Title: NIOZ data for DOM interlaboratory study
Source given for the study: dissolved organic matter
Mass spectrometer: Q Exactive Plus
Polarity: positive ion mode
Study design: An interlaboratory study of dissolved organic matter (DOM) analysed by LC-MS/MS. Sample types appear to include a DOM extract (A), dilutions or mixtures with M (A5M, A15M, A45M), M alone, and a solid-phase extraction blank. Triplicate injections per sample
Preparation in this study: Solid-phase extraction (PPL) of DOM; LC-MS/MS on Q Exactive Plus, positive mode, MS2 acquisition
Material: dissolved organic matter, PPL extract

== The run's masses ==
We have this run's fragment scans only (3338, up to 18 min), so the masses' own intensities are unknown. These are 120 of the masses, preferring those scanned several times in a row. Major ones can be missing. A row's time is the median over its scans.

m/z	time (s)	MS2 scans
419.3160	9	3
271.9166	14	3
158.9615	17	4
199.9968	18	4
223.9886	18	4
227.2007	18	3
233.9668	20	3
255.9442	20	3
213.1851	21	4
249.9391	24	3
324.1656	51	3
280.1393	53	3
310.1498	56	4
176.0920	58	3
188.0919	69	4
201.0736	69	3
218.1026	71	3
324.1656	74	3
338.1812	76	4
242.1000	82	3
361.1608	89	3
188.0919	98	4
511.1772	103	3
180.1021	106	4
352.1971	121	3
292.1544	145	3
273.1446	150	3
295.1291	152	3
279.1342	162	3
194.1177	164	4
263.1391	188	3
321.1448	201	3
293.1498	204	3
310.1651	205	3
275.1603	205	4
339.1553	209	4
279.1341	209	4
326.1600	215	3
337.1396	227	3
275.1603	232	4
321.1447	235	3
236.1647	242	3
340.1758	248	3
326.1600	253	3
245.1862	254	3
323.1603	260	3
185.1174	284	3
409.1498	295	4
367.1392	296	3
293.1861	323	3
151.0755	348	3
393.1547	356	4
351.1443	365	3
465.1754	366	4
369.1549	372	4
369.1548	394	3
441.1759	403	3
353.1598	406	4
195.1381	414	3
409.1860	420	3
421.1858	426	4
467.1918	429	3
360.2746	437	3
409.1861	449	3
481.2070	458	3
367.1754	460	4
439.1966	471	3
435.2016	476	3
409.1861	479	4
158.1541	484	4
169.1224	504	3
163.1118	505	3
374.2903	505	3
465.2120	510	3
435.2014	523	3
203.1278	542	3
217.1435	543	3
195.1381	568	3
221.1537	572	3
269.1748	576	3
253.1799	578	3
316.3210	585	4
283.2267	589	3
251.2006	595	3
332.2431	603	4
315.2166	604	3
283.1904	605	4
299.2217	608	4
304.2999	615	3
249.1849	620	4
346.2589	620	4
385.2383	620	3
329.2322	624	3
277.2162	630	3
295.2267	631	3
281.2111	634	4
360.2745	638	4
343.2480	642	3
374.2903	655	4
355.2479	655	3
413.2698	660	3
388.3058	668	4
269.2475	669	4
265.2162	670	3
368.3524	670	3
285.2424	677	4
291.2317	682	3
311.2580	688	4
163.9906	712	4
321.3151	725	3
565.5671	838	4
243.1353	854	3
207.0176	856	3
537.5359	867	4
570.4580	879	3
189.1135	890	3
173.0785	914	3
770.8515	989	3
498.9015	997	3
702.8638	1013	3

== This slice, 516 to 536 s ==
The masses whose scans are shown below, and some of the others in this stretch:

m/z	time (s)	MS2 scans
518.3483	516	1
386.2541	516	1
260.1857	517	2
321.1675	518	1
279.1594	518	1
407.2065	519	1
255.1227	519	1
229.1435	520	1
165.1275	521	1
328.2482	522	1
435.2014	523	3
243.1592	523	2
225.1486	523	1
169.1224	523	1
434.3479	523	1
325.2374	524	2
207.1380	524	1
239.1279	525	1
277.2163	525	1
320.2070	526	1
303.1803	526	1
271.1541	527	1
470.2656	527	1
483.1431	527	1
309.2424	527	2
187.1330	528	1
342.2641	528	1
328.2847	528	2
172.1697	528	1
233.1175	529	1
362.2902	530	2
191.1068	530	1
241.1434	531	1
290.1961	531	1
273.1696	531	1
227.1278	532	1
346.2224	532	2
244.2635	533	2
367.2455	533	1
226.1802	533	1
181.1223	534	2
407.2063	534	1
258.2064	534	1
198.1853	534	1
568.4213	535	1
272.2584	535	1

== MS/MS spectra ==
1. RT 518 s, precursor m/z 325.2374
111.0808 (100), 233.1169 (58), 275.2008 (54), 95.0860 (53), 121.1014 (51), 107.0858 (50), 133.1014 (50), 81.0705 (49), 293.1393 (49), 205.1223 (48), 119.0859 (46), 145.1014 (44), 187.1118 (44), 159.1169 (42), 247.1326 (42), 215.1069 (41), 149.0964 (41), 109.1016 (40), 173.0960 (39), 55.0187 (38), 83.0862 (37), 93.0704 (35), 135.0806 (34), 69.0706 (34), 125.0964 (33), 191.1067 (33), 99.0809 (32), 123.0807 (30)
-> C19H33O4+; most likely C19H32O4 as [M+H]+. No structure assigned.
Peak assignments:
- 55.0187 C3H3O+
- 69.0706 C5H9+
- 81.0705 C6H9+
- 83.0862 C6H11+
- 93.0704 C7H9+
- 95.0860 C7H11+
- 99.0809 C6H11O+
- 107.0858 C8H11+
- 109.1016 C8H13+
- 111.0808 C7H11O+
- 119.0859 C9H11+
- 121.1014 C9H13+
- 123.0807 C8H11O+
- 125.0964 C8H13O+
- 133.1014 C10H13+ (loss of C9H20O4)
- 135.0806 C9H11O+ (loss of C10H22O3)
- 145.1014 C11H13+
- 149.0964 C10H13O+ (loss of C9H20O3)
- 159.1169 C12H15+
- 173.0960 C12H13O+
- 275.2008 C18H27O2+

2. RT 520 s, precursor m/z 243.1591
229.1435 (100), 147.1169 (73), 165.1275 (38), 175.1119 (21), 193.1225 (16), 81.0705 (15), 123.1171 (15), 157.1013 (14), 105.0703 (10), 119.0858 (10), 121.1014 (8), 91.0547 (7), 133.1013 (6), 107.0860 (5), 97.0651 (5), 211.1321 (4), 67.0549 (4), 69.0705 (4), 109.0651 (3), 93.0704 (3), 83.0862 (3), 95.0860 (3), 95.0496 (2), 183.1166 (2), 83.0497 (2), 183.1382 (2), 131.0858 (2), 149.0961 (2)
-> Tentatively the lipid FA 12:2;O2 methyl ester (C13H22O4, [M+H]+).
Peak assignments:
- 81.0705 C6H9+ (loss of C7H14O4)
- 91.0547 C7H7+
- 97.0651 C6H9O+ (loss of C7H14O3)
- 105.0703 C8H9+
- 107.0860 C8H11+ (loss of C5H12O4)
- 119.0858 C9H11+
- 121.1014 C9H13+ (loss of C4H10O4)
- 123.1171 C9H15+ (loss of C4H8O4)
- 133.1013 C10H13+
- 147.1169 C11H15+
- 157.1013 C12H13+
- 165.1275 C11H17O+ (loss of C2H6O3)
- 175.1119 C12H15O+
- 193.1225 C12H17O2+
- 229.1435 C12H21O4+ (loss of CH2)

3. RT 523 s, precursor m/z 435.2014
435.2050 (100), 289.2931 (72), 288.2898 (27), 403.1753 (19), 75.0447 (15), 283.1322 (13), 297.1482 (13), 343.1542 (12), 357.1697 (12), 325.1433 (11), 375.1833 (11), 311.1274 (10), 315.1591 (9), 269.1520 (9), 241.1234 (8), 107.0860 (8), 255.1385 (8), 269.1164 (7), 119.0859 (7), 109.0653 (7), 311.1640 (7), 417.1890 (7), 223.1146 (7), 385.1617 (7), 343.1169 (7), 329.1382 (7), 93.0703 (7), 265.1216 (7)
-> Best ion formula, uncertain: C23H31O8+.

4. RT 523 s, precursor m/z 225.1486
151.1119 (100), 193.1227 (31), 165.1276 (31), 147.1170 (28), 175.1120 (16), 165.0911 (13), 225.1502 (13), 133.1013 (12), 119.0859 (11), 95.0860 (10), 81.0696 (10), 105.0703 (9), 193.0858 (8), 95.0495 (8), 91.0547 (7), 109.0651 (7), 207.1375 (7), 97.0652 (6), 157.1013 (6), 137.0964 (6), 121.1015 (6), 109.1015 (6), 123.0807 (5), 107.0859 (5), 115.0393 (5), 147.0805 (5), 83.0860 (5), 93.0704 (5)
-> C13H21O3+; most likely C13H20O3 as [M+H]+. No structure assigned.
Peak assignments:
- 81.0696 C6H9+ (loss of C7H12O3)
- 83.0860 C6H11+ (loss of C7H10O3)
- 91.0547 C7H7+ (loss of C6H14O3)
- 93.0704 C7H9+ (loss of C6H12O3)
- 95.0495 C6H7O+ (loss of C7H14O2)
- 95.0860 C7H11+ (loss of C6H10O3)
- 97.0652 C6H9O+ (loss of C7H12O2)
- 105.0703 C8H9+ (loss of C5H12O3)
- 107.0859 C8H11+ (loss of C5H10O3)
- 109.0651 C7H9O+ (loss of C6H12O2)
- 109.1015 C8H13+ (loss of C5H8O3)
- 115.0393 C5H7O3+ (loss of C8H14)
- 119.0859 C9H11+ (loss of C4H10O3)
- 121.1015 C9H13+ (loss of C4H8O3)
- 123.0807 C8H11O+ (loss of C5H10O2)
- 133.1013 C10H13+ (loss of C3H8O3)
- 137.0964 C9H13O+ (loss of C4H8O2)
- 147.0805 C10H11O+
- 147.1170 C11H15+ (loss of C2H6O3)
- 151.1119 C10H15O+ (loss of C3H6O2)
- 157.1013 C12H13+
- 165.0911 C10H13O2+ (loss of C3H8O)
- 165.1276 C11H17O+ (loss of C2H4O2)
- 175.1120 C12H15O+
- 193.1227 C12H17O2+ (loss of CH4O)
- 225.1502 C13H21O3+ precursor

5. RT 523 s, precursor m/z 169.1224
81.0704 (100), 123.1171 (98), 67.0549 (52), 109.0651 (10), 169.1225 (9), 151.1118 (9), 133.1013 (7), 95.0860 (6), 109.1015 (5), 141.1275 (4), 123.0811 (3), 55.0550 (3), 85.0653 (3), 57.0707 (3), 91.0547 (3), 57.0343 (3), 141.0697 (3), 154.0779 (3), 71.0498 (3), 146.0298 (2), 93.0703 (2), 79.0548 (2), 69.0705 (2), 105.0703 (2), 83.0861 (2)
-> Composition C10H17O2+; not identified further.
Peak assignments:
- 67.0549 C5H7+ (loss of C5H10O2)
- 81.0704 C6H9+ (loss of C4H8O2)
- 95.0860 C7H11+ (loss of C3H6O2)
- 109.0651 C7H9O+ (loss of C3H8O)
- 109.1015 C8H13+ (loss of C2H4O2)
- 123.1171 C9H15+ (loss of CH2O2)
- 133.1013 C10H13+ (loss of 2 H2O)
- 151.1118 C10H15O+ (loss of H2O)
- 169.1225 C10H17O2+ precursor

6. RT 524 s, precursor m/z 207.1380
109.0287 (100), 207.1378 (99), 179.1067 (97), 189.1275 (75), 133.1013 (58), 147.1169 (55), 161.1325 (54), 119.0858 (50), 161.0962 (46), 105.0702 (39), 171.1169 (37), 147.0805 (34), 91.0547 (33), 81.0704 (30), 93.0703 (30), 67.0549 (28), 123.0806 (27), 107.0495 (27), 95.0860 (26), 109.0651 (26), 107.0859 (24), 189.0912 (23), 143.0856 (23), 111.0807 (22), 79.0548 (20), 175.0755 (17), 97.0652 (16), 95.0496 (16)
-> Composition C13H19O2+; not identified further.
Peak assignments:
- 67.0549 C5H7+ (loss of C8H12O2)
- 79.0548 C6H7+ (loss of C7H12O2)
- 81.0704 C6H9+ (loss of C7H10O2)
- 91.0547 C7H7+ (loss of C6H12O2)
- 93.0703 C7H9+ (loss of C6H10O2)
- 95.0496 C6H7O+ (loss of C7H12O)
- 95.0860 C7H11+ (loss of C6H8O2)
- 97.0652 C6H9O+ (loss of C7H10O)
- 105.0702 C8H9+ (loss of C5H10O2)
- 107.0495 C7H7O+ (loss of C6H12O)
- 107.0859 C8H11+ (loss of C5H8O2)
- 109.0287 C6H5O2+ (loss of C7H14)
- 109.0651 C7H9O+ (loss of C6H10O)
- 111.0807 C7H11O+ (loss of C6H8O)
- 119.0858 C9H11+ (loss of C4H8O2)
- 123.0806 C8H11O+ (loss of C5H8O)
- 133.1013 C10H13+ (loss of C3H6O2)
- 143.0856 C11H11+
- 147.0805 C10H11O+ (loss of C3H8O)
- 147.1169 C11H15+ (loss of C2H4O2)
- 161.0962 C11H13O+ (loss of C2H6O)
- 161.1325 C12H17+ (loss of CH2O2)
- 171.1169 C13H15+ (loss of 2 H2O)
- 179.1067 C11H15O2+ (loss of C2H4)
- 189.1275 C13H17O+ (loss of H2O)
- 207.1378 C13H19O2+ precursor

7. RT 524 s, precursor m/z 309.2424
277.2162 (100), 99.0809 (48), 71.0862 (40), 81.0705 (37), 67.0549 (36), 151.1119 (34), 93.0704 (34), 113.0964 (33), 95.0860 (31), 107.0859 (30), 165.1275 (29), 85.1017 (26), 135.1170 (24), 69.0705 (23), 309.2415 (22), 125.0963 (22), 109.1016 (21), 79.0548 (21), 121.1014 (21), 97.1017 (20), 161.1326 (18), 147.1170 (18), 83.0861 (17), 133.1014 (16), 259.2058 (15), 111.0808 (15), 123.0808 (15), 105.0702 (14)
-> Tentatively the lipid FA 18:3;O methyl ester (C19H32O3, [M+H]+).
Peak assignments:
- 67.0549 C5H7+
- 69.0705 C5H9+
- 71.0862 C5H11+
- 79.0548 C6H7+
- 81.0705 C6H9+
- 83.0861 C6H11+
- 85.1017 C6H13+
- 93.0704 C7H9+
- 95.0860 C7H11+
- 97.1017 C7H13+
- 99.0809 C6H11O+
- 105.0702 C8H9+
- 107.0859 C8H11+
- 109.1016 C8H13+
- 111.0808 C7H11O+ (loss of C12H22O2)
- 113.0964 C7H13O+ (loss of C12H20O2)
- 121.1014 C9H13+ (loss of C10H20O3)
- 123.0808 C8H11O+ (loss of C11H22O2)
- 125.0963 C8H13O+ (loss of C11H20O2)
- 133.1014 C10H13+ (loss of C9H20O3)
- 135.1170 C10H15+ (loss of C9H18O3)
- 147.1170 C11H15+ (loss of C8H18O3)
- 151.1119 C10H15O+ (loss of C9H18O2)
- 161.1326 C12H17+ (loss of C7H16O3)
- 165.1275 C11H17O+ (loss of C8H16O2)
- 259.2058 C18H27O+
- 277.2162 C18H29O2+ (loss of CH4O)
- 309.2415 C19H33O3+ precursor

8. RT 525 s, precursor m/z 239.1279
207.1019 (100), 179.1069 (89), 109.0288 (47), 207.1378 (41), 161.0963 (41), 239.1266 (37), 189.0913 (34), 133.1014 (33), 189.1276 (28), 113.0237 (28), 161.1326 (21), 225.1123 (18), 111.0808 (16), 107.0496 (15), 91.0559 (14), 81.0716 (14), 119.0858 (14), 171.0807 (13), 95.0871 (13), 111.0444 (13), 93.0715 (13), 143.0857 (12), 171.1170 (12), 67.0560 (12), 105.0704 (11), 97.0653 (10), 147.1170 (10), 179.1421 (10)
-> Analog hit: Methyl jasmonate | CCC=CCC1C(=O)CCC1CC(=O)OC | [M+H]+ | delta +13.9793 | +O -H2. That gives C13H18O4 ([M+H]+). The link is tentative.
Peak assignments:
- 97.0653 C6H9O+ (loss of C7H10O3)
- 105.0704 C8H9+ (loss of C5H10O4)
- 107.0496 C7H7O+ (loss of C6H12O3)
- 109.0288 C6H5O2+ (loss of C7H14O2)
- 111.0444 C6H7O2+ (loss of C7H12O2)
- 111.0808 C7H11O+ (loss of C6H8O3)
- 119.0858 C9H11+ (loss of C4H8O4)
- 133.1014 C10H13+ (loss of C3H6O4)
- 147.1170 C11H15+ (loss of C2H4O4)
- 161.0963 C11H13O+ (loss of C2H6O3)
- 161.1326 C12H17+ (loss of CH2O4)
- 179.1069 C11H15O2+ (loss of C2H4O2)
- 189.0913 C12H13O2+
- 207.1019 C12H15O3+ (loss of CH4O)
- 239.1266 C13H19O4+ precursor

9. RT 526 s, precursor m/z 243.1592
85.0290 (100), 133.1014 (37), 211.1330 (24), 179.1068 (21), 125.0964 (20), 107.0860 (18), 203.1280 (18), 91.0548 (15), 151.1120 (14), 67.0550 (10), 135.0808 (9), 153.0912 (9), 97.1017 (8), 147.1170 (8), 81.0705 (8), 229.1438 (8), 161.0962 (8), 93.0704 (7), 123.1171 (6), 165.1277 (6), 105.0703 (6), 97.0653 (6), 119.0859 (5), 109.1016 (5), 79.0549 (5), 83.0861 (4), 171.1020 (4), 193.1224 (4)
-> C13H23O4+; most likely C13H22O4 as [M+H]+. No structure assigned.
Peak assignments:
- 67.0550 C5H7+ (loss of C8H16O4)
- 79.0549 C6H7+ (loss of C7H16O4)
- 81.0705 C6H9+ (loss of C7H14O4)
- 83.0861 C6H11+ (loss of C7H12O4)
- 85.0290 C4H5O2+ (loss of C9H18O2)
- 91.0548 C7H7+
- 93.0704 C7H9+ (loss of C6H14O4)
- 97.0653 C6H9O+ (loss of C7H14O3)
- 97.1017 C7H13+ (loss of C6H10O4)
- 105.0703 C8H9+
- 107.0860 C8H11+ (loss of C5H12O4)
- 109.1016 C8H13+ (loss of C5H10O4)
- 119.0859 C9H11+
- 123.1171 C9H15+ (loss of C4H8O4)
- 125.0964 C8H13O+ (loss of C5H10O3)
- 133.1014 C10H13+
- 147.1170 C11H15+
- 151.1120 C10H15O+ (loss of C3H8O3)
- 153.0912 C9H13O2+ (loss of C4H10O2)
- 161.0962 C11H13O+
- 165.1277 C11H17O+ (loss of C2H6O3)
- 171.1020 C9H15O3+ (loss of C4H8O)
- 179.1068 C11H15O2+
- 203.1280 C10H19O4+ (loss of C3H4)
- 211.1330 C12H19O3+ (loss of CH4O)
- 229.1438 C12H21O4+ (loss of CH2)

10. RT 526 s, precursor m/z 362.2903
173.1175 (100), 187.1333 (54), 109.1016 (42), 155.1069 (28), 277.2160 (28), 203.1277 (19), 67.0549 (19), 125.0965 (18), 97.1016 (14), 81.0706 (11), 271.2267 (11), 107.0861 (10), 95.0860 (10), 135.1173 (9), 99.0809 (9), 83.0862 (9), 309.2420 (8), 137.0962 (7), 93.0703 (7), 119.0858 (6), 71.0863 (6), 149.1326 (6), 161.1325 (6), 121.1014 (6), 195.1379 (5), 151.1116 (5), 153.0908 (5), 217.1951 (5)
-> C19H40NO5+; most likely C19H36O5 as [M+NH4]+. No structure assigned. Likely class: Fatty Acyls.
Peak assignments:
- 67.0549 C5H7+
- 71.0863 C5H11+
- 81.0706 C6H9+
- 83.0862 C6H11+
- 93.0703 C7H9+
- 95.0860 C7H11+
- 97.1016 C7H13+
- 99.0809 C6H11O+
- 107.0861 C8H11+
- 109.1016 C8H13+
- 119.0858 C9H11+
- 121.1014 C9H13+
- 125.0965 C8H13O+
- 135.1173 C10H15+
- 137.0962 C9H13O+
- 149.1326 C11H17+
- 151.1116 C10H15O+
- 153.0908 C9H13O2+
- 155.1069 C9H15O2+
- 161.1325 C12H17+
- 173.1175 C9H17O3+ (loss of C10H23NO2)
- 187.1333 C10H19O3+ (loss of C9H21NO2)
- 195.1379 C12H19O2+
- 203.1277 C10H19O4+ (loss of C9H21NO)
- 217.1951 C16H25+
- 271.2267 C16H31O3+ (loss of C3H9NO2)

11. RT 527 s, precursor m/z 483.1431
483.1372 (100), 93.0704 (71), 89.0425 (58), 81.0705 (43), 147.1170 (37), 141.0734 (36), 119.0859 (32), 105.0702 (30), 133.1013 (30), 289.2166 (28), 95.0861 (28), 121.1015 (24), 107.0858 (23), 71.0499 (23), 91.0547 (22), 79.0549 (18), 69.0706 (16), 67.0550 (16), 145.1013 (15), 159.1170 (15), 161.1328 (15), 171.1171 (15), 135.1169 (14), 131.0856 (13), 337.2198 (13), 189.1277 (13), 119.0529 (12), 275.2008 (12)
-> Low-mass fragments fit 171.1171 C13H15+, 161.1328 C12H17+, 159.1170 C12H15+, 147.1170 C11H15+, 145.1013 C11H13+, 135.1169 C10H15+, 133.1013 C10H13+, 131.0856 C10H11+, 121.1015 C9H13+, 119.0859 C9H11+, 107.0858 C8H11+, 105.0702 C8H9+, 95.0861 C7H11+, 93.0704 C7H9+, 91.0547 C7H7+, 81.0705 C6H9+, 79.0549 C6H7+, 71.0499 C4H7O+. Often a marker: 91.0547 (benzyl or tropylium); isomers are possible. Formula: undetermined. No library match.

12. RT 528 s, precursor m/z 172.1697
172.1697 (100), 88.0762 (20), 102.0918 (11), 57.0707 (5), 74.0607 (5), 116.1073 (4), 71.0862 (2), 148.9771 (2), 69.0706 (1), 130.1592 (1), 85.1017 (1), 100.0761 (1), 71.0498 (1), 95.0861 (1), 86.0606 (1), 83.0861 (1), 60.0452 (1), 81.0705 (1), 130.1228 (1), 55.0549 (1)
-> Likely Decanamide, CCCCCCCCCC(N)=O (C10H21NO, [M+H]+).
Peak assignments:
- 57.0707 C4H9+ (*CCCC)
- 69.0706 C5H9+ (loss of C5H13NO)
- 71.0498 C4H7O+ (loss of C6H15N)
- 71.0862 C5H11+ (*CCCCC)
- 74.0607 C3H8NO+ (loss of C7H14)
- 85.1017 C6H13+ (*CCCCCC)
- 88.0762 C4H10NO+ (*CCCC(N)=O)
- 100.0761 C5H10NO+ (*CCCCC(N)=O)
- 102.0918 C5H12NO+ (*CCCCC(N)=O)
- 116.1073 C6H14NO+ (*CCCCCC(N)=O)
- 130.1592 C8H20N+ (loss of C2H2O)
- 172.1697 C10H22NO+ precursor
Candidates for C10H21NO [M+H]+, with the chance of each:
- 0.74 Decanamide, CCCCCCCCCC(N)=O
- 0.26 none of these

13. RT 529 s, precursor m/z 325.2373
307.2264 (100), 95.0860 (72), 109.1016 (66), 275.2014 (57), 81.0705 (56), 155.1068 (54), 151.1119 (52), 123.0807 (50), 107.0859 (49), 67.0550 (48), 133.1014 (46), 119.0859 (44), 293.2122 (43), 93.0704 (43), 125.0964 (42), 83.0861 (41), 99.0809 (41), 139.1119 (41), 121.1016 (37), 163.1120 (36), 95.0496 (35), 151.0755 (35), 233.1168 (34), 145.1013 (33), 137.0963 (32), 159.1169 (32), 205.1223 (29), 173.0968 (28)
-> C19H33O4+; most likely C19H32O4 as [M+H]+. No structure assigned.
Peak assignments:
- 67.0550 C5H7+
- 81.0705 C6H9+
- 83.0861 C6H11+
- 93.0704 C7H9+
- 95.0496 C6H7O+
- 95.0860 C7H11+
- 99.0809 C6H11O+
- 107.0859 C8H11+
- 109.1016 C8H13+
- 119.0859 C9H11+
- 121.1016 C9H13+
- 123.0807 C8H11O+
- 125.0964 C8H13O+
- 133.1014 C10H13+ (loss of C9H20O4)
- 137.0963 C9H13O+ (loss of C10H20O3)
- 139.1119 C9H15O+ (loss of C10H18O3)
- 145.1013 C11H13+
- 151.0755 C9H11O2+ (loss of C10H22O2)
- 151.1119 C10H15O+ (loss of C9H18O3)
- 155.1068 C9H15O2+ (loss of C10H18O2)
- 159.1169 C12H15+
- 163.1120 C11H15O+ (loss of C8H18O3)
- 173.0968 C12H13O+
- 275.2014 C18H27O2+
- 293.2122 C18H29O3+ (loss of CH4O)

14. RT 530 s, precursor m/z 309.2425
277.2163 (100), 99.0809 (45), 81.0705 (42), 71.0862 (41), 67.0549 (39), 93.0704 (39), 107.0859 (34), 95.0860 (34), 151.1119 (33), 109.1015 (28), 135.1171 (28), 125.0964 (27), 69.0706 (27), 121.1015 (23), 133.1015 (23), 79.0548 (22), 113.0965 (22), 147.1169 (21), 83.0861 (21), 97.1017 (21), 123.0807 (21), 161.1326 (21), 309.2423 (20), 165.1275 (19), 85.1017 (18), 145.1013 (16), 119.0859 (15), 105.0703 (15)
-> Tentatively the lipid FA 18:3;O methyl ester (C19H32O3, [M+H]+).
Peak assignments:
- 67.0549 C5H7+
- 69.0706 C5H9+
- 71.0862 C5H11+
- 79.0548 C6H7+
- 81.0705 C6H9+
- 83.0861 C6H11+
- 85.1017 C6H13+
- 93.0704 C7H9+
- 95.0860 C7H11+
- 97.1017 C7H13+
- 99.0809 C6H11O+
- 105.0703 C8H9+
- 107.0859 C8H11+
- 109.1015 C8H13+
- 113.0965 C7H13O+ (loss of C12H20O2)
- 119.0859 C9H11+ (loss of C10H22O3)
- 121.1015 C9H13+ (loss of C10H20O3)
- 123.0807 C8H11O+ (loss of C11H22O2)
- 125.0964 C8H13O+ (loss of C11H20O2)
- 133.1015 C10H13+ (loss of C9H20O3)
- 135.1171 C10H15+ (loss of C9H18O3)
- 145.1013 C11H13+
- 147.1169 C11H15+ (loss of C8H18O3)
- 151.1119 C10H15O+ (loss of C9H18O2)
- 161.1326 C12H17+ (loss of C7H16O3)
- 165.1275 C11H17O+ (loss of C8H16O2)
- 277.2163 C18H29O2+ (loss of CH4O)
- 309.2423 C19H33O3+ precursor

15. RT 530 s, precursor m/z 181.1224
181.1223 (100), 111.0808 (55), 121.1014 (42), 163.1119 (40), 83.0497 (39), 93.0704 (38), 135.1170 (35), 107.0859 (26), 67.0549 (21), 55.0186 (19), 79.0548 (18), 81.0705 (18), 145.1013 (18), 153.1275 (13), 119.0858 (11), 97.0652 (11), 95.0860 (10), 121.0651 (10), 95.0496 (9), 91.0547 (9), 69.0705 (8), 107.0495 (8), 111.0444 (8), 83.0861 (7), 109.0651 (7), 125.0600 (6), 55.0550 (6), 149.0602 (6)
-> Composition C11H17O2+; not identified further.
Peak assignments:
- 55.0186 C3H3O+ (loss of C8H14O)
- 55.0550 C4H7+ (loss of C7H10O2)
- 67.0549 C5H7+ (loss of C6H10O2)
- 69.0705 C5H9+ (loss of C6H8O2)
- 79.0548 C6H7+ (loss of C5H10O2)
- 81.0705 C6H9+ (loss of C5H8O2)
- 83.0497 C5H7O+ (loss of C6H10O)
- 83.0861 C6H11+ (loss of C5H6O2)
- 91.0547 C7H7+ (loss of C4H10O2)
- 93.0704 C7H9+ (loss of C4H8O2)
- 95.0496 C6H7O+ (loss of C5H10O)
- 95.0860 C7H11+ (loss of C4H6O2)
- 97.0652 C6H9O+ (loss of C5H8O)
- 107.0495 C7H7O+ (loss of C4H10O)
- 107.0859 C8H11+ (loss of C3H6O2)
- 109.0651 C7H9O+ (loss of C4H8O)
- 111.0444 C6H7O2+ (loss of C5H10)
- 111.0808 C7H11O+ (loss of C4H6O)
- 119.0858 C9H11+ (loss of C2H6O2)
- 121.0651 C8H9O+ (loss of C3H8O)
- 121.1014 C9H13+ (loss of C2H4O2)
- 125.0600 C7H9O2+ (loss of C4H8)
- 135.1170 C10H15+ (loss of CH2O2)
- 145.1013 C11H13+ (loss of 2 H2O)
- 153.1275 C10H17O+ (loss of CO)
- 163.1119 C11H15O+ (loss of H2O)
- 181.1223 C11H17O2+ precursor

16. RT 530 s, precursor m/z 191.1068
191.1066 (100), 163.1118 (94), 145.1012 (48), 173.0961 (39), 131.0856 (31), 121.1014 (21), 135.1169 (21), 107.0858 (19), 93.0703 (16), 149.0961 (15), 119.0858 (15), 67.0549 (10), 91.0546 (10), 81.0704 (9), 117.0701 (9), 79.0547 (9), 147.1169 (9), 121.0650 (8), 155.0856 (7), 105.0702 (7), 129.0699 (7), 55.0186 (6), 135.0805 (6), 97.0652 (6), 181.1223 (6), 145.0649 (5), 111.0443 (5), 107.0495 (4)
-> Composition C12H15O2+; not identified further.
Peak assignments:
- 55.0186 C3H3O+ (loss of C9H12O)
- 67.0549 C5H7+ (loss of C7H8O2)
- 79.0547 C6H7+ (loss of C6H8O2)
- 81.0704 C6H9+ (loss of C6H6O2)
- 91.0546 C7H7+ (loss of C5H8O2)
- 93.0703 C7H9+ (loss of C5H6O2)
- 97.0652 C6H9O+ (loss of C6H6O)
- 105.0702 C8H9+ (loss of C4H6O2)
- 107.0858 C8H11+ (loss of C4H4O2)
- 111.0443 C6H7O2+ (loss of C6H8)
- 117.0701 C9H9+ (loss of C3H6O2)
- 119.0858 C9H11+ (loss of C3H4O2)
- 121.0650 C8H9O+ (loss of C4H6O)
- 121.1014 C9H13+ (loss of C3H2O2)
- 129.0699 C10H9+ (loss of C2H6O2)
- 131.0856 C10H11+ (loss of C2H4O2)
- 135.0805 C9H11O+ (loss of C3H4O)
- 135.1169 C10H15+ (loss of C2O2)
- 145.0649 C10H9O+ (loss of C2H6O)
- 145.1012 C11H13+ (loss of CH2O2)
- 147.1169 C11H15+ (loss of CO2)
- 149.0961 C10H13O+ (loss of C2H2O)
- 155.0856 C12H11+ (loss of 2 H2O)
- 163.1118 C11H15O+ (loss of CO)
- 173.0961 C12H13O+ (loss of H2O)
- 191.1066 C12H15O2+ precursor

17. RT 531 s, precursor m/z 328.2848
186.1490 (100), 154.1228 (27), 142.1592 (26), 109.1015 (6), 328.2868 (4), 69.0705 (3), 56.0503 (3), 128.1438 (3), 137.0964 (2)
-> Best ion formula, uncertain: C19H38NO3+.
Peak assignments:
- 109.1015 C8H13+
- 142.1592 C9H20N+ (loss of C10H18O3)
- 154.1228 C9H16NO+ (loss of C10H22O2)
- 186.1490 C10H20NO2+ (loss of C9H18O)
- 328.2868 C19H38NO3+ precursor

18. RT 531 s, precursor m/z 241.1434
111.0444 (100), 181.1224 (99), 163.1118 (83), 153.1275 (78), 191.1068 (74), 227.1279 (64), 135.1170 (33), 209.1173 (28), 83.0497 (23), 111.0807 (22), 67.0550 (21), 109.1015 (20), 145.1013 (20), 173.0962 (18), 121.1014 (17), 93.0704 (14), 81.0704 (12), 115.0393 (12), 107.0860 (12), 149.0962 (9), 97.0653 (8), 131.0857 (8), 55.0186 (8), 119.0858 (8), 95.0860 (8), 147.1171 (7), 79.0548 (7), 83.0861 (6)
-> C13H21O4+; most likely C13H20O4 as [M+H]+. No structure assigned.
Peak assignments:
- 55.0186 C3H3O+ (loss of C10H18O3)
- 67.0550 C5H7+ (loss of C8H14O4)
- 79.0548 C6H7+ (loss of C7H14O4)
- 81.0704 C6H9+ (loss of C7H12O4)
- 83.0497 C5H7O+ (loss of C8H14O3)
- 83.0861 C6H11+ (loss of C7H10O4)
- 93.0704 C7H9+ (loss of C6H12O4)
- 95.0860 C7H11+ (loss of C6H10O4)
- 97.0653 C6H9O+ (loss of C7H12O3)
- 107.0860 C8H11+ (loss of C5H10O4)
- 109.1015 C8H13+ (loss of C5H8O4)
- 111.0444 C6H7O2+ (loss of C7H14O2)
- 111.0807 C7H11O+ (loss of C6H10O3)
- 115.0393 C5H7O3+ (loss of C8H14O)
- 119.0858 C9H11+ (loss of C4H10O4)
- 121.1014 C9H13+ (loss of C4H8O4)
- 131.0857 C10H11+
- 135.1170 C10H15+ (loss of C3H6O4)
- 145.1013 C11H13+
- 147.1171 C11H15+ (loss of C2H6O4)
- 149.0962 C10H13O+ (loss of C3H8O3)
- 153.1275 C10H17O+ (loss of C3H4O3)
- 163.1118 C11H15O+ (loss of C2H6O3)
- 173.0962 C12H13O+
- 181.1224 C11H17O2+ (loss of C2H4O2)
- 191.1068 C12H15O2+
- 209.1173 C12H17O3+ (loss of CH4O)
- 227.1279 C12H19O4+ (loss of CH2)
Candidates for C13H20O4 [M+H]+, with the chance of each:
- 0.09 methyl 7-(3-hydroxy-5-oxocyclopenten-1-yl)heptanoate, COC(=O)CCCCCCC1=CC(O)CC1=O
- 0.09 methyl 7-(2,5-dioxocyclopentyl)heptanoate, COC(=O)CCCCCCC1C(=O)CCC1=O
- 0.04 methyl 7-(2-methyl-5-oxo-2H-furan-4-yl)heptanoate, COC(=O)CCCCCCC1=CC(C)OC1=O
- 0.04 methyl 7-(4-hydroxy-5-oxocyclopenten-1-yl)heptanoate, COC(=O)CCCCCCC1=CCC(O)C1=O
- 0.74 none of these

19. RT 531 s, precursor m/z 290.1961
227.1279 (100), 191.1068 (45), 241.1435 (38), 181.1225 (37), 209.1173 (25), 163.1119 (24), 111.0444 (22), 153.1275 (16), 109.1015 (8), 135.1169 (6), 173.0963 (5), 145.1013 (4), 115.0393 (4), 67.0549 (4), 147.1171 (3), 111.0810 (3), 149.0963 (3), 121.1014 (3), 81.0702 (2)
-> Level 3: related to the [M+NH4]+ ion of 4-Oxododecanedioic acid, O=C(O)CCCCCCCC(=O)CCC(=O)O, with +C2H4 (+28.0313 Da). So [M+NH4]+ of C14H24O5. Treat the relationship as a lead only.
Peak assignments:
- 109.1015 C8H13+ (loss of C6H15NO5)
- 111.0444 C6H7O2+
- 111.0810 C7H11O+ (loss of C7H17NO4)
- 121.1014 C9H13+
- 135.1169 C10H15+
- 145.1013 C11H13+
- 147.1171 C11H15+
- 149.0963 C10H13O+
- 153.1275 C10H17O+ (loss of C4H11NO4)
- 163.1119 C11H15O+
- 173.0963 C12H13O+
- 181.1225 C11H17O2+
- 191.1068 C12H15O2+
- 209.1173 C12H17O3+
- 227.1279 C12H19O4+

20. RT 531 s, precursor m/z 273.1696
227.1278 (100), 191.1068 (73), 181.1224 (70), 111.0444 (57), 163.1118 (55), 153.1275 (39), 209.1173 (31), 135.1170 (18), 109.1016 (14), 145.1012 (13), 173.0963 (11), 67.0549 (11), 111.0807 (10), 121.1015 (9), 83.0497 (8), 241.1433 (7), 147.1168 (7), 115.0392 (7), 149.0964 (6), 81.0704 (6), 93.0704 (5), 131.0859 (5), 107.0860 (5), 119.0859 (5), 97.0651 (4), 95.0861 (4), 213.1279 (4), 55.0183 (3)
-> Elutes with scan 19, and the two masses fit one molecule, C14H24O5, as [M+NH4]+ there and [M+H]+ here. That would make the ion C14H25O5+.
Peak assignments:
- 67.0549 C5H7+
- 81.0704 C6H9+ (loss of C8H16O5)
- 83.0497 C5H7O+ (loss of C9H18O4)
- 93.0704 C7H9+ (loss of C7H16O5)
- 95.0861 C7H11+ (loss of C7H14O5)
- 97.0651 C6H9O+ (loss of C8H16O4)
- 107.0860 C8H11+ (loss of C6H14O5)
- 109.1016 C8H13+ (loss of C6H12O5)
- 111.0444 C6H7O2+ (loss of C8H18O3)
- 111.0807 C7H11O+ (loss of C7H14O4)
- 115.0392 C5H7O3+ (loss of C9H18O2)
- 119.0859 C9H11+
- 121.1015 C9H13+ (loss of C5H12O5)
- 131.0859 C10H11+
- 135.1170 C10H15+ (loss of C4H10O5)
- 145.1012 C11H13+
- 147.1168 C11H15+
- 149.0964 C10H13O+
- 153.1275 C10H17O+ (loss of C4H8O4)
- 163.1118 C11H15O+
- 173.0963 C12H13O+
- 181.1224 C11H17O2+ (loss of C3H8O3)
- 191.1068 C12H15O2+
- 209.1173 C12H17O3+
- 227.1278 C12H19O4+ (loss of C2H6O)
- 241.1433 C13H21O4+ (loss of CH4O)

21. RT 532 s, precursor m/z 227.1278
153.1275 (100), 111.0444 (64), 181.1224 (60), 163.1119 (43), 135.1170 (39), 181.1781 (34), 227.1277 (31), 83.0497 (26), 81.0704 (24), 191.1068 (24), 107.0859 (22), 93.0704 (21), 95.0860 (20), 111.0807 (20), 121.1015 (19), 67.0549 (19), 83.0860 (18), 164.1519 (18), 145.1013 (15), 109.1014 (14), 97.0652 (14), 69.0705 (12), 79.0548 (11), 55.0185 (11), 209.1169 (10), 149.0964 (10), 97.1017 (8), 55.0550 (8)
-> Composition C12H19O4+; not identified further.
Peak assignments:
- 55.0185 C3H3O+ (loss of C9H16O3)
- 55.0550 C4H7+ (loss of C8H12O4)
- 67.0549 C5H7+ (loss of C7H12O4)
- 69.0705 C5H9+ (loss of C7H10O4)
- 79.0548 C6H7+ (loss of C6H12O4)
- 81.0704 C6H9+ (loss of C6H10O4)
- 83.0497 C5H7O+ (loss of C7H12O3)
- 83.0860 C6H11+ (loss of C6H8O4)
- 93.0704 C7H9+ (loss of C5H10O4)
- 95.0860 C7H11+ (loss of C5H8O4)
- 97.0652 C6H9O+ (loss of C6H10O3)
- 97.1017 C7H13+ (loss of C5H6O4)
- 107.0859 C8H11+ (loss of C4H8O4)
- 109.1014 C8H13+ (loss of C4H6O4)
- 111.0444 C6H7O2+ (loss of C6H12O2)
- 111.0807 C7H11O+ (loss of C5H8O3)
- 121.1015 C9H13+ (loss of C3H6O4)
- 135.1170 C10H15+ (loss of C2H4O4)
- 145.1013 C11H13+
- 149.0964 C10H13O+ (loss of C2H6O3)
- 153.1275 C10H17O+ (loss of C2H2O3)
- 163.1119 C11H15O+ (loss of CH2O2 + H2O)
- 181.1224 C11H17O2+ (loss of CH2O2)
- 191.1068 C12H15O2+ (loss of 2 H2O)
- 209.1169 C12H17O3+ (loss of H2O)
- 227.1277 C12H19O4+ precursor

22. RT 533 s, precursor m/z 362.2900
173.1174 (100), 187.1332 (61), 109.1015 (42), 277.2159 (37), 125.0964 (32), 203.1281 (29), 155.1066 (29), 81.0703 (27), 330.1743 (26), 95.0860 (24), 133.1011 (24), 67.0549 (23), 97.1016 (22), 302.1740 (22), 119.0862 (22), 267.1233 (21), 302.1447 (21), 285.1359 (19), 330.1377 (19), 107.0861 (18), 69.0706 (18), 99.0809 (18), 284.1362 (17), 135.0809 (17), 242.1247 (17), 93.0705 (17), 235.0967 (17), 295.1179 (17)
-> C19H40NO5+; most likely C19H36O5 as [M+NH4]+. No structure assigned.
Peak assignments:
- 67.0549 C5H7+
- 69.0706 C5H9+
- 81.0703 C6H9+
- 93.0705 C7H9+
- 95.0860 C7H11+
- 97.1016 C7H13+
- 99.0809 C6H11O+
- 107.0861 C8H11+
- 109.1015 C8H13+
- 119.0862 C9H11+
- 125.0964 C8H13O+
- 133.1011 C10H13+
- 135.0809 C9H11O+
- 155.1066 C9H15O2+
- 173.1174 C9H17O3+ (loss of C10H23NO2)
- 187.1332 C10H19O3+ (loss of C9H21NO2)
- 203.1281 C10H19O4+ (loss of C9H21NO)

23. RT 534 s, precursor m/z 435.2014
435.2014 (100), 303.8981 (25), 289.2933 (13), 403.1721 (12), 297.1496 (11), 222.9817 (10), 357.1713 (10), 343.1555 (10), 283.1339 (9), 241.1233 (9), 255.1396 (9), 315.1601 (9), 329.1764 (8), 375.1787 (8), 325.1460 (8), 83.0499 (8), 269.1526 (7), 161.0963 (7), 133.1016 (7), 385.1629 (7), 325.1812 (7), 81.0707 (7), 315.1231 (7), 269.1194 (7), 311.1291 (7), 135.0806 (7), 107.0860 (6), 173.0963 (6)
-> Best ion formula, uncertain: C23H31O8+.
Peak assignments:
- 81.0707 C6H9+
- 83.0499 C5H7O+
- 107.0860 C8H11+
- 133.1016 C10H13+
- 135.0806 C9H11O+
- 161.0963 C11H13O+
- 173.0963 C12H13O+
- 241.1233 C16H17O2+ (loss of C7H14O6)
- 255.1396 C17H19O2+ (loss of C6H12O6)
- 283.1339 C18H19O3+ (loss of C5H12O5)
- 297.1496 C19H21O3+ (loss of C4H10O5)
- 315.1231 C18H19O5+ (loss of C5H12O3)
- 315.1601 C19H23O4+ (loss of C4H8O4)
- 325.1812 C21H25O3+ (loss of C2H6O5)
- 329.1764 C20H25O4+ (loss of C3H6O4)
- 343.1555 C20H23O5+ (loss of C3H8O3)
- 357.1713 C21H25O5+ (loss of C2H6O3)
- 435.2014 C23H31O8+ precursor

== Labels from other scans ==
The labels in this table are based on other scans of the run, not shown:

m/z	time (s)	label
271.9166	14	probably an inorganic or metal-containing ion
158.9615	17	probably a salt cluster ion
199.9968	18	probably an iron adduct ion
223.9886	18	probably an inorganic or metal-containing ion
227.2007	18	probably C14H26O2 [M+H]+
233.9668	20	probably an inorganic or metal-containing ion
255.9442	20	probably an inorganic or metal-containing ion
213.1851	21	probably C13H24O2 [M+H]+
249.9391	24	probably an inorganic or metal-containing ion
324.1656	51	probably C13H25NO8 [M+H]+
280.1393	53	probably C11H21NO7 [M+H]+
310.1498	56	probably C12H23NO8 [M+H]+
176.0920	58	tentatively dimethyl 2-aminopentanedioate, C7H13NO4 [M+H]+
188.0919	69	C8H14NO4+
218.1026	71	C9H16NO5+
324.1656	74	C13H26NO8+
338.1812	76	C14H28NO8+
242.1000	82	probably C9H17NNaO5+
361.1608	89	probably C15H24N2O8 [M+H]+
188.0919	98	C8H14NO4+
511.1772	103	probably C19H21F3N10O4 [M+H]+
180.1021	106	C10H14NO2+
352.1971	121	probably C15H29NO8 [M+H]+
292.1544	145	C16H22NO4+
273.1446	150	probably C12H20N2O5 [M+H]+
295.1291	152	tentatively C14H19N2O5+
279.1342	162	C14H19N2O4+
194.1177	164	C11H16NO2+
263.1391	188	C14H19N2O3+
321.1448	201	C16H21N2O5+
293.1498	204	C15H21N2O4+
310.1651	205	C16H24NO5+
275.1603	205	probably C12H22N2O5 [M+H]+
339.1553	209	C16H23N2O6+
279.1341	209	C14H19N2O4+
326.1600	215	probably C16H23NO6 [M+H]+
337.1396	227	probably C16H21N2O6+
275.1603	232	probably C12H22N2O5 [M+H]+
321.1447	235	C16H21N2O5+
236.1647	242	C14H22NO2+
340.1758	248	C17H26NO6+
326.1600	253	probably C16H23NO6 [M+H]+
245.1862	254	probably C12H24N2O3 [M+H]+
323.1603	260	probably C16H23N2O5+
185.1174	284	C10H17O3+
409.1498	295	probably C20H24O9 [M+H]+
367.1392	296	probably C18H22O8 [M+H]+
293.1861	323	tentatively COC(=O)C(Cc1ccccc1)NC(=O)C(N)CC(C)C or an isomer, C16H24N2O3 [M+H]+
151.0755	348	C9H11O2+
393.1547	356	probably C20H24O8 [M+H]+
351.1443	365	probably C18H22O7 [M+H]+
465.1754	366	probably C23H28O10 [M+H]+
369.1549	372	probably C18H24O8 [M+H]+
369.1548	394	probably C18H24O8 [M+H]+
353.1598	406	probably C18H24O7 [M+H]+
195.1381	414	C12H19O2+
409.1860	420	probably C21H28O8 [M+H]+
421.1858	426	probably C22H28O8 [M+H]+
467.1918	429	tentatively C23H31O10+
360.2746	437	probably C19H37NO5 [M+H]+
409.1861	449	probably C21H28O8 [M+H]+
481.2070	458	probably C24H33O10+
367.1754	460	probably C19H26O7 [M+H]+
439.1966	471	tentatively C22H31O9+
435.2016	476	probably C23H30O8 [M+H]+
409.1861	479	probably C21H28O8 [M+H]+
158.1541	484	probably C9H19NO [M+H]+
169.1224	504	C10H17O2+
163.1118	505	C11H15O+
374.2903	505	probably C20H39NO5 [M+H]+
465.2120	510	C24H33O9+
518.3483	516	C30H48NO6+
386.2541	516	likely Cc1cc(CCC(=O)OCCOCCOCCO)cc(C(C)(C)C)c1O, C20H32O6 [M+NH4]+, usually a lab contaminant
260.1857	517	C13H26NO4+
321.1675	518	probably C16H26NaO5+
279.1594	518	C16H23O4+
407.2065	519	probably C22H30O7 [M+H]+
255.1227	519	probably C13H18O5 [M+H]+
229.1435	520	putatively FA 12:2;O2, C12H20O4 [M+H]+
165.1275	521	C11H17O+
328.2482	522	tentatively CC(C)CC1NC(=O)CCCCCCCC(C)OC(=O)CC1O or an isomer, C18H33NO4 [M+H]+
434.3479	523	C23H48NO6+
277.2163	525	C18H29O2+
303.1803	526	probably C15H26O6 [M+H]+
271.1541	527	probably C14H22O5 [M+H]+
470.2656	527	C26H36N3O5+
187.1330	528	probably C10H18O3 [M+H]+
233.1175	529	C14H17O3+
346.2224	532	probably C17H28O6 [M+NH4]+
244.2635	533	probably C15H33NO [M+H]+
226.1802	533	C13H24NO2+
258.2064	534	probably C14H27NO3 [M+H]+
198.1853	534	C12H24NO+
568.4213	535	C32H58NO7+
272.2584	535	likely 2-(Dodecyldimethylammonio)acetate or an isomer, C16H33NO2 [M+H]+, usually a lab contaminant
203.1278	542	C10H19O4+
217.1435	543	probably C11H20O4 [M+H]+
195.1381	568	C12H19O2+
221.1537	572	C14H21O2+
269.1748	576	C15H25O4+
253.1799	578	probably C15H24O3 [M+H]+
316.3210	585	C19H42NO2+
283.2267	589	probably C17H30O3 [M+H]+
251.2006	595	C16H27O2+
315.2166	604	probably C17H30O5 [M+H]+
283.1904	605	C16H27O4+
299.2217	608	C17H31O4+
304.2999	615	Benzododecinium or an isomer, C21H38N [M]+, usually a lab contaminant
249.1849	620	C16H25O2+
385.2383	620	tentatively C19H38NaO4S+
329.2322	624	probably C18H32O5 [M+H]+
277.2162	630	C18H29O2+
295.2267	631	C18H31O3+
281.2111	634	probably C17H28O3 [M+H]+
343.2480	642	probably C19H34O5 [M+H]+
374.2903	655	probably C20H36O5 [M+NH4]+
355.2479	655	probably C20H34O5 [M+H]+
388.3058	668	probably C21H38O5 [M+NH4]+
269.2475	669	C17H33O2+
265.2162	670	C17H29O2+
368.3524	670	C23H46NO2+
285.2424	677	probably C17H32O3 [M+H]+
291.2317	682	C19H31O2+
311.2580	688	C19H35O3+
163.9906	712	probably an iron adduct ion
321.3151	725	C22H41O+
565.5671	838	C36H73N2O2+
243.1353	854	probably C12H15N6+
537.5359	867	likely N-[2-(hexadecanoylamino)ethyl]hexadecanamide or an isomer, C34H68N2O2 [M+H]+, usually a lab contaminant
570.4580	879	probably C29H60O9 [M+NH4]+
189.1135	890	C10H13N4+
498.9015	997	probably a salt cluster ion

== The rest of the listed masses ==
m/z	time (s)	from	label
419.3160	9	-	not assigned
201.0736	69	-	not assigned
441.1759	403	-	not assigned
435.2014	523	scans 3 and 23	tentatively C23H31O8+
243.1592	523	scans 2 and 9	tentatively FA 12:2;O2 methyl ester, C13H22O4 [M+H]+
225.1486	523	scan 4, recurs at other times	probably C13H20O3 [M+H]+ (perhaps background, or a peak's tail)
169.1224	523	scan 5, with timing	probably [M+H-H2O]+ of the molecule that gives 187.1330 (C10H18O3)
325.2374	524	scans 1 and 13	probably C19H32O4 [M+H]+
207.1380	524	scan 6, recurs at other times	C13H19O2+ (perhaps background, or a peak's tail)
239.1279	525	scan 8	probably C13H18O4 [M+H]+
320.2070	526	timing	probably [M+NH4]+ of the molecule that gives 303.1803 (C15H26O6)
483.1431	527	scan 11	not assigned
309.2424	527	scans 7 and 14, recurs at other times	tentatively FA 18:3;O methyl ester, C19H32O3 [M+H]+ (perhaps background, or a peak's tail)
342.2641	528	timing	probably [M+NH4]+ of the molecule that gives 325.2374 (C19H32O4)
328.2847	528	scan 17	tentatively C19H38NO3+
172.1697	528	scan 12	likely Decanamide, C10H21NO [M+H]+
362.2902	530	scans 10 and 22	probably C19H36O5 [M+NH4]+
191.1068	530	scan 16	C12H15O2+
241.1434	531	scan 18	probably C13H20O4 [M+H]+
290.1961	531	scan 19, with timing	probably [M+NH4]+ of the molecule that gives 273.1696 (C14H24O5)
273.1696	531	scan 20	probably C14H24O5 [M+H]+
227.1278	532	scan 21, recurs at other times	C12H19O4+ (perhaps background, or a peak's tail)
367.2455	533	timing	probably [M+Na]+ of the molecule that gives 362.2902 (C19H36O5)
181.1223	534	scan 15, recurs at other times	C11H17O2+ (perhaps background, or a peak's tail)
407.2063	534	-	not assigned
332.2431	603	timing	probably [M+NH4]+ of the molecule that gives 315.2166 (C17H30O5)
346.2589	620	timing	probably [M+NH4]+ of the molecule that gives 329.2322 (C18H32O5)
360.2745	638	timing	probably [M+NH4]+ of the molecule that gives 343.2480 (C19H34O5)
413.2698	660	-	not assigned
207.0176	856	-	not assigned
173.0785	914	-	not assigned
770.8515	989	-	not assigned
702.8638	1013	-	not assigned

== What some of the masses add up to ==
- At 524 s, 2 masses probably come from one molecule, C19H32O4: 325.2374 [M+H]+ and 342.2641 [M+NH4]+.
- At 526 s, 2 masses probably come from one molecule, C15H26O6: 303.1803 [M+H]+ and 320.2070 [M+NH4]+.
- At 528 s, 2 masses probably come from one molecule, C10H18O3: 187.1330 [M+H]+ and 169.1224 [M+H-H2O]+.
- At 530 s, 2 masses probably come from one molecule, C19H36O5: 362.2902 [M+NH4]+ and 367.2455 [M+Na]+.
- At 531 s, 2 masses probably come from one molecule, C14H24O5: 273.1696 [M+H]+ and 290.1961 [M+NH4]+.
- At 604 s, 2 masses probably come from one molecule, C17H30O5: 315.2166 [M+H]+ and 332.2431 [M+NH4]+.
- At 624 s, 2 masses probably come from one molecule, C18H32O5: 329.2322 [M+H]+ and 346.2589 [M+NH4]+.
- At 642 s, 2 masses probably come from one molecule, C19H34O5: 343.2480 [M+H]+ and 360.2745 [M+NH4]+.